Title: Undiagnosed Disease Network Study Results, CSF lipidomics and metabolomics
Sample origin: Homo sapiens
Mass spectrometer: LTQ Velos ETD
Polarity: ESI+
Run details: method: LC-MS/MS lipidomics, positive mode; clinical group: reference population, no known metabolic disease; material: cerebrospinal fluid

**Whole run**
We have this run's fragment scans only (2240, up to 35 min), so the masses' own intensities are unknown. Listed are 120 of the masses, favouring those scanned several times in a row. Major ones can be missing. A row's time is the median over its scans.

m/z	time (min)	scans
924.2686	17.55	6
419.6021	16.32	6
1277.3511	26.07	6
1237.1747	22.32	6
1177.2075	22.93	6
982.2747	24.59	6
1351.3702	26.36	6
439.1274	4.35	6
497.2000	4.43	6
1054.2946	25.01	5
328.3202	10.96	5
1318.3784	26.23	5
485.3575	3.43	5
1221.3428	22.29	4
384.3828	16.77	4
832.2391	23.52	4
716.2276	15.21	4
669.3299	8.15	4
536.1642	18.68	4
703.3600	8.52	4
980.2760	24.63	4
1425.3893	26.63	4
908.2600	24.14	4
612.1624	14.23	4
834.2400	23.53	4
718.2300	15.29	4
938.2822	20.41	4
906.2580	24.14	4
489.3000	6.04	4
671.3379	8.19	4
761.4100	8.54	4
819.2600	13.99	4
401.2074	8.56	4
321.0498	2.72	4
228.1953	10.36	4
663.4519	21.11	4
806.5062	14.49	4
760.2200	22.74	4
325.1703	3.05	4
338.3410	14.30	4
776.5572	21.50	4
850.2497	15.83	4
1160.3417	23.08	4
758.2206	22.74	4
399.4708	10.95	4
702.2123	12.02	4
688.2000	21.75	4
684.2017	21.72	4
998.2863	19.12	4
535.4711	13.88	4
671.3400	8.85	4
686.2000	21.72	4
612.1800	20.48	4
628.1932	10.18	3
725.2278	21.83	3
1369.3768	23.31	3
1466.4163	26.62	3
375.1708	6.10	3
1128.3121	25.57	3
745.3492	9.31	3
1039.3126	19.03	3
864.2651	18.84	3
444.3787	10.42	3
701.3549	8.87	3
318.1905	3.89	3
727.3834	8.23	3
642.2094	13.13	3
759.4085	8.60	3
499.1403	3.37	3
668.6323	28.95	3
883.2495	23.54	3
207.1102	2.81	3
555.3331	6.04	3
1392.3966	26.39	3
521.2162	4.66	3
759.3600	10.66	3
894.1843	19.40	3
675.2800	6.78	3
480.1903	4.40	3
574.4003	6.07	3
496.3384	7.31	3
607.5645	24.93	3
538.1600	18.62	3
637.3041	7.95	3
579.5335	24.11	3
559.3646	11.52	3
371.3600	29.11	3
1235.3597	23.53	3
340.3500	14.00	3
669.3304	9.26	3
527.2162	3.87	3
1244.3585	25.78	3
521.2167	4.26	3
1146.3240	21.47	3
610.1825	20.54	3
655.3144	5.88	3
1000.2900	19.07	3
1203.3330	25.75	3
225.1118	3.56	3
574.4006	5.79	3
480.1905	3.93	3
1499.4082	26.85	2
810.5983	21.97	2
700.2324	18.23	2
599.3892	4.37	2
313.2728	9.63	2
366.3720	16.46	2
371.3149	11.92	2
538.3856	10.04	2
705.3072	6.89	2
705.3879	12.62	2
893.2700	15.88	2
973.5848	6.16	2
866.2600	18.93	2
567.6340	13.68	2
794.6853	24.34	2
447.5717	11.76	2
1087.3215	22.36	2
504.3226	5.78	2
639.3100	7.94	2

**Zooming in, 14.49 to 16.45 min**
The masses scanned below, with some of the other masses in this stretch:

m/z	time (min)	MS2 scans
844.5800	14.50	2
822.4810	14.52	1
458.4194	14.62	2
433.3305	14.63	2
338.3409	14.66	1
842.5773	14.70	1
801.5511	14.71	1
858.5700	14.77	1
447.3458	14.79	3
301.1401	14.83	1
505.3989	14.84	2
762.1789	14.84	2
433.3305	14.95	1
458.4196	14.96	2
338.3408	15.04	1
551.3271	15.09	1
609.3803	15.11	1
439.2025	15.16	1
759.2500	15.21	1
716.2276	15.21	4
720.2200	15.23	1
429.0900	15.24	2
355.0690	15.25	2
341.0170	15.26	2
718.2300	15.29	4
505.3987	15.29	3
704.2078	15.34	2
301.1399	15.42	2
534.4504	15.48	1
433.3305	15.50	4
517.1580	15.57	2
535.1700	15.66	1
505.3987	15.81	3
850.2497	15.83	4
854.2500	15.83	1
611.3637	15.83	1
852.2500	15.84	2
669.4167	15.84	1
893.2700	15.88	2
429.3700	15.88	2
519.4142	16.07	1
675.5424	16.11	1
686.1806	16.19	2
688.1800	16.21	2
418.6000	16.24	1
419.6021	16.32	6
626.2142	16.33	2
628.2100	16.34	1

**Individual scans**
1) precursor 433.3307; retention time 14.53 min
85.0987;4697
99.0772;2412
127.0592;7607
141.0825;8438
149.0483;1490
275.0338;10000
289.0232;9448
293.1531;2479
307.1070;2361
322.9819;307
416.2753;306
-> Ion formula probably C27H45O4+. A better scan would help confirm this. Much of the strong signal is not assigned to this ion.

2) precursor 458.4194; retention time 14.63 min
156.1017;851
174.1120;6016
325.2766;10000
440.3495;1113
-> The ion is C27H56NO4+. A better scan would help confirm this.

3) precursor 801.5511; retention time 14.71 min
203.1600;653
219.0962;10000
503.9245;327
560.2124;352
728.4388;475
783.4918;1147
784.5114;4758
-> Ion formula probably C48H73N4O6+. This ion alone may not settle the call.

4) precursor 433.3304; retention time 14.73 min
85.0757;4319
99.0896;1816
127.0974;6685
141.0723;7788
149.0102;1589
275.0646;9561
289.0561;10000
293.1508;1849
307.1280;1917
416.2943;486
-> The ion is C27H45O4+. A better scan would help confirm this. Much of the strong signal is not assigned to this ion.

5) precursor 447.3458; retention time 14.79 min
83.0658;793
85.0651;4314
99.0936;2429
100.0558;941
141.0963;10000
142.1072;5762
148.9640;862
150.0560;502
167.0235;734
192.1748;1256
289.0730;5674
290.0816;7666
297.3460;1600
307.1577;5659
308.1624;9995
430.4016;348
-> Ion formula probably C28H47O4+. Much of the strong signal is not assigned to this ion.

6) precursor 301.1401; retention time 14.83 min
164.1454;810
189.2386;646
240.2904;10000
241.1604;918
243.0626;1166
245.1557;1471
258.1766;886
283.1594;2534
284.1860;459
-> The ion is C16H22NaO4+. This ion alone may not settle the call.

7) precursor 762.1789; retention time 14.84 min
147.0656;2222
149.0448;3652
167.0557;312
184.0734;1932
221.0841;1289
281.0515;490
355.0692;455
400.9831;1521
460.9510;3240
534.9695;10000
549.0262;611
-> Likely siloxane background ion. A better scan would help confirm this.

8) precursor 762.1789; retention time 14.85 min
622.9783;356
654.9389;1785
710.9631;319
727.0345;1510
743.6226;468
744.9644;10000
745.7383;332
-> Likely siloxane background ion. A better scan would help confirm this.

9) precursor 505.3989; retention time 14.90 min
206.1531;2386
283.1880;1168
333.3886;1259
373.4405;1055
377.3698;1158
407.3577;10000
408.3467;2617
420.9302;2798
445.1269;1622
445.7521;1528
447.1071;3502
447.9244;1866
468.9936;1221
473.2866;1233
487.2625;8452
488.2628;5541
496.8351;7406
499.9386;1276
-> Ion formula probably C30H53N2O4+. A better scan would help confirm this.

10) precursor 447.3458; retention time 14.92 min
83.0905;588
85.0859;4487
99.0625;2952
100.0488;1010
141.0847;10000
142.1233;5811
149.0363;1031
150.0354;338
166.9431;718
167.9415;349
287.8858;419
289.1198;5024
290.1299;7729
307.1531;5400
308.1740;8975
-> Ion formula probably C28H47O4+. A better scan would help confirm this. Much of the strong signal is not assigned to this ion.

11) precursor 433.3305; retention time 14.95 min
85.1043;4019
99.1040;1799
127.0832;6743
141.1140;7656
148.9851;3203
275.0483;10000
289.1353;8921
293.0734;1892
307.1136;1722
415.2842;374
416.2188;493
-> Ion formula probably C27H45O4+. A better scan would help confirm this. Much of the strong signal is not assigned to this ion.

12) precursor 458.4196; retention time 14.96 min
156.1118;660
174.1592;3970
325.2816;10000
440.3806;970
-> Ion formula probably C27H56NO4+. A better scan would help confirm this. Much of the strong signal is not assigned to this ion.

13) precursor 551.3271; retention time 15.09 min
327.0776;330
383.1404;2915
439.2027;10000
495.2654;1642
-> Neutral losses: C4H8 to 495.2654. [M+H]+ of C34H47O4P; best candidate, uncertain: bis(2,4-ditert-butylphenyl) phenyl phosphate, CC(C)(C)c1ccc(OP(=O)(Oc2ccccc2)Oc2ccc(C(C)(C)C)cc2C(C)(C)C)c(C(C)(C)C)c1. Likely class: Organic phosphoric acids and derivatives.
Candidates for C34H47O4P [M+H]+, with the chance of each:
bis(2,4-ditert-butylphenyl) phenyl phosphate, CC(C)(C)c1ccc(OP(=O)(Oc2ccccc2)Oc2ccc(C(C)(C)C)cc2C(C)(C)C)c(C(C)(C)C)c1, p=55%
not listed, p=45%

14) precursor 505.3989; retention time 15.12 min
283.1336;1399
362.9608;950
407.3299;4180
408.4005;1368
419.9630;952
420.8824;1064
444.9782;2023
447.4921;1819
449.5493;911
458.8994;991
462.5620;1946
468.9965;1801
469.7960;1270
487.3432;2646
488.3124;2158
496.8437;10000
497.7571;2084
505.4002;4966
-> Ion formula probably C30H53N2O4+. A better scan would help confirm this. Much of the strong signal is not assigned to this ion.

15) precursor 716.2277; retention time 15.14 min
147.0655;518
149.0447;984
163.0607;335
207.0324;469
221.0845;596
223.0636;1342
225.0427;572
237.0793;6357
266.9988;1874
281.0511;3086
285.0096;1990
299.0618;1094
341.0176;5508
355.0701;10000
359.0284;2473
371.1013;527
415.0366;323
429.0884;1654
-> Low-mass fragments fit 149.0447 C5H9O5+, 147.0655 C6H11O4+. No confident formula. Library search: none.

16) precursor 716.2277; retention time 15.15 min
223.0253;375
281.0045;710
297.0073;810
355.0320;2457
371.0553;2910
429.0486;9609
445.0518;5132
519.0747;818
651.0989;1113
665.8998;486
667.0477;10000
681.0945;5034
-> Likely siloxane background ion. A better scan would help confirm this.

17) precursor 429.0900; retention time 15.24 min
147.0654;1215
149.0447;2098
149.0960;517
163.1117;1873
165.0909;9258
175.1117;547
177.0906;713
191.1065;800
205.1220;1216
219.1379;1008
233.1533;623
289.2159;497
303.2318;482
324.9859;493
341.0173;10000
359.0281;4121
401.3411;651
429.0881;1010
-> Likely siloxane background ion.

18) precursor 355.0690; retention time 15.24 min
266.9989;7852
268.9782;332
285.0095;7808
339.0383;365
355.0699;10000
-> Likely siloxane background ion.

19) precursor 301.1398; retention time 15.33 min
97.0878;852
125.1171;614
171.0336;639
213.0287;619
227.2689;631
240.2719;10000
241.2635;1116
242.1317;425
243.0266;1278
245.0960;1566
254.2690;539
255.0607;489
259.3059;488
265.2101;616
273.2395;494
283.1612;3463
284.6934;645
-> The ion is C16H22NaO4+. This ion alone may not settle the call.

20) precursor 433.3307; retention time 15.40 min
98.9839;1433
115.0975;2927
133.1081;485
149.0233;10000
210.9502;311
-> Ion formula probably C27H45O4+.
Candidates for C27H44O4 [M+H]+, with the chance of each:
2-O-decyl 1-O-nonyl benzene-1,2-dicarboxylate, CCCCCCCCCCOC(=O)c1ccccc1C(=O)OCCCCCCCCC, p=10%
not listed, p=90%

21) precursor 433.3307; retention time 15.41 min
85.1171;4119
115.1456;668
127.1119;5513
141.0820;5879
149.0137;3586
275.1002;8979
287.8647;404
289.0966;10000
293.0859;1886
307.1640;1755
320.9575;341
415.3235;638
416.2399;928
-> Ion formula probably C27H45O4+. A better scan would help confirm this. Much of the strong signal is not assigned to this ion.

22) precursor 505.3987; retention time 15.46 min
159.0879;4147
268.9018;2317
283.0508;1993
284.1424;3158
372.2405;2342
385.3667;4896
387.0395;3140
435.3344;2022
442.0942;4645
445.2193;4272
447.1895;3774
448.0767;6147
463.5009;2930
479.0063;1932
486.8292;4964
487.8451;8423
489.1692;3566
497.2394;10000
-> Ion formula probably C30H53N2O4+. A better scan would help confirm this. Much of the strong signal is not assigned to this ion.

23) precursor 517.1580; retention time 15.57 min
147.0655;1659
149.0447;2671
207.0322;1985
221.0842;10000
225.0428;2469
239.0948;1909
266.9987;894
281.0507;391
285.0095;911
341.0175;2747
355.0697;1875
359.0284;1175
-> Likely siloxane background ion.

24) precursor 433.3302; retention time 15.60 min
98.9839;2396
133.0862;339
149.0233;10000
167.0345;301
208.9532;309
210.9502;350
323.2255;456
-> Ion formula probably C27H45O4+.
Candidates for C27H44O4 [M+H]+, with the chance of each:
2-O-decyl 1-O-nonyl benzene-1,2-dicarboxylate, CCCCCCCCCCOC(=O)c1ccccc1C(=O)OCCCCCCCCC, p=16%
not listed, p=84%

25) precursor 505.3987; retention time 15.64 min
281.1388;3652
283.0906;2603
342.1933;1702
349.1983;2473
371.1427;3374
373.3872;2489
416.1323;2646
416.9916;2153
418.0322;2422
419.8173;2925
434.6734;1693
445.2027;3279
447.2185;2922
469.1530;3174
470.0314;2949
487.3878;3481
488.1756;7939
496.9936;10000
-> Ion formula probably C30H53N2O4+. A better scan would help confirm this. Much of the strong signal is not assigned to this ion.

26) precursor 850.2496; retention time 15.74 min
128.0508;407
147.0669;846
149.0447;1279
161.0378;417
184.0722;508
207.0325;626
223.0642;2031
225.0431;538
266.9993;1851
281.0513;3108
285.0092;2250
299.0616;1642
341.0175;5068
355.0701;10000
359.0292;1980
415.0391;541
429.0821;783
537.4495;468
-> Low-mass fragments fit 149.0447 C5H9O5+, 147.0669 C7H7N4+. No confident formula. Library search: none.

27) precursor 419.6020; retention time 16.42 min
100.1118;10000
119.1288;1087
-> Low-mass fragments fit 119.1288 C4H15N4+, 100.1118 C6H14N+. No confident formula. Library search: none.

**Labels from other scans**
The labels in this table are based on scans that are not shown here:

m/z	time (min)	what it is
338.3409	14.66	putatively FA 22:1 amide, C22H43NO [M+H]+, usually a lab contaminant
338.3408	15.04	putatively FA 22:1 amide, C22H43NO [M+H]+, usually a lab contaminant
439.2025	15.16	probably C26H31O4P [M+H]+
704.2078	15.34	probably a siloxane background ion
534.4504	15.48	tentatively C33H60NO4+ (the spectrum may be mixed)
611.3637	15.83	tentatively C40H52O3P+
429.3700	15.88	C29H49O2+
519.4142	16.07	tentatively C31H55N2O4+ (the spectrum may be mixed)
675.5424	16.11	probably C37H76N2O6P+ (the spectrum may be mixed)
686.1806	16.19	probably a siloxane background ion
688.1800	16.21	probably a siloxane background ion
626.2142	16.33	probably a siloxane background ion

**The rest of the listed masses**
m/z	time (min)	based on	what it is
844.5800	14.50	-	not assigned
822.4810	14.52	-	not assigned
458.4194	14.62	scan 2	probably C27H56NO4+
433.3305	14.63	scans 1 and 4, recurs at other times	tentatively C27H45O4+ (the spectrum may be mixed) (perhaps background, or a peak's tail)
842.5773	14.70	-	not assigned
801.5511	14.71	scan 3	tentatively C48H73N4O6+
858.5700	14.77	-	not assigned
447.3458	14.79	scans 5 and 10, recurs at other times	tentatively C28H47O4+ (the spectrum may be mixed) (perhaps background, or a peak's tail)
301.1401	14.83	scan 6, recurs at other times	probably C16H22NaO4+ (perhaps background, or a peak's tail)
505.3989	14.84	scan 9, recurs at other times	tentatively C30H53N2O4+ (perhaps background, or a peak's tail)
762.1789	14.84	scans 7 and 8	probably a siloxane background ion
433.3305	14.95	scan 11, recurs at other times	tentatively C27H45O4+ (the spectrum may be mixed) (perhaps background, or a peak's tail)
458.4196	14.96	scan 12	tentatively C27H56NO4+ (the spectrum may be mixed)
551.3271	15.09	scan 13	tentatively bis(2,4-ditert-butylphenyl) phenyl phosphate, C34H47O4P [M+H]+, usually a lab contaminant
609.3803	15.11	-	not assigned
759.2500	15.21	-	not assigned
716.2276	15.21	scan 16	probably a siloxane background ion
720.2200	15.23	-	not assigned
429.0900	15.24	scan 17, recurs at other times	probably a siloxane background ion (perhaps background, or a peak's tail)
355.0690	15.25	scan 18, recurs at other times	probably a siloxane background ion (perhaps background, or a peak's tail)
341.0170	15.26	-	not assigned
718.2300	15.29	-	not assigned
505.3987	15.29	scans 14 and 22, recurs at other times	tentatively C30H53N2O4+ (the spectrum may be mixed) (perhaps background, or a peak's tail)
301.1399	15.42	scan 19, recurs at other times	probably C16H22NaO4+ (perhaps background, or a peak's tail)
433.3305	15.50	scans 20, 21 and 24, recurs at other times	tentatively C27H45O4+ (perhaps background, or a peak's tail)
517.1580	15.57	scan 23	probably a siloxane background ion
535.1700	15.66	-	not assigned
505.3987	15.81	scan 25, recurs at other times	tentatively C30H53N2O4+ (the spectrum may be mixed) (perhaps background, or a peak's tail)
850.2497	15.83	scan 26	not assigned
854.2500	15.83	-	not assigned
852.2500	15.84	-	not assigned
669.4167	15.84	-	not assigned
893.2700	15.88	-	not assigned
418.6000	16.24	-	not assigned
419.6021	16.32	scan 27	not assigned
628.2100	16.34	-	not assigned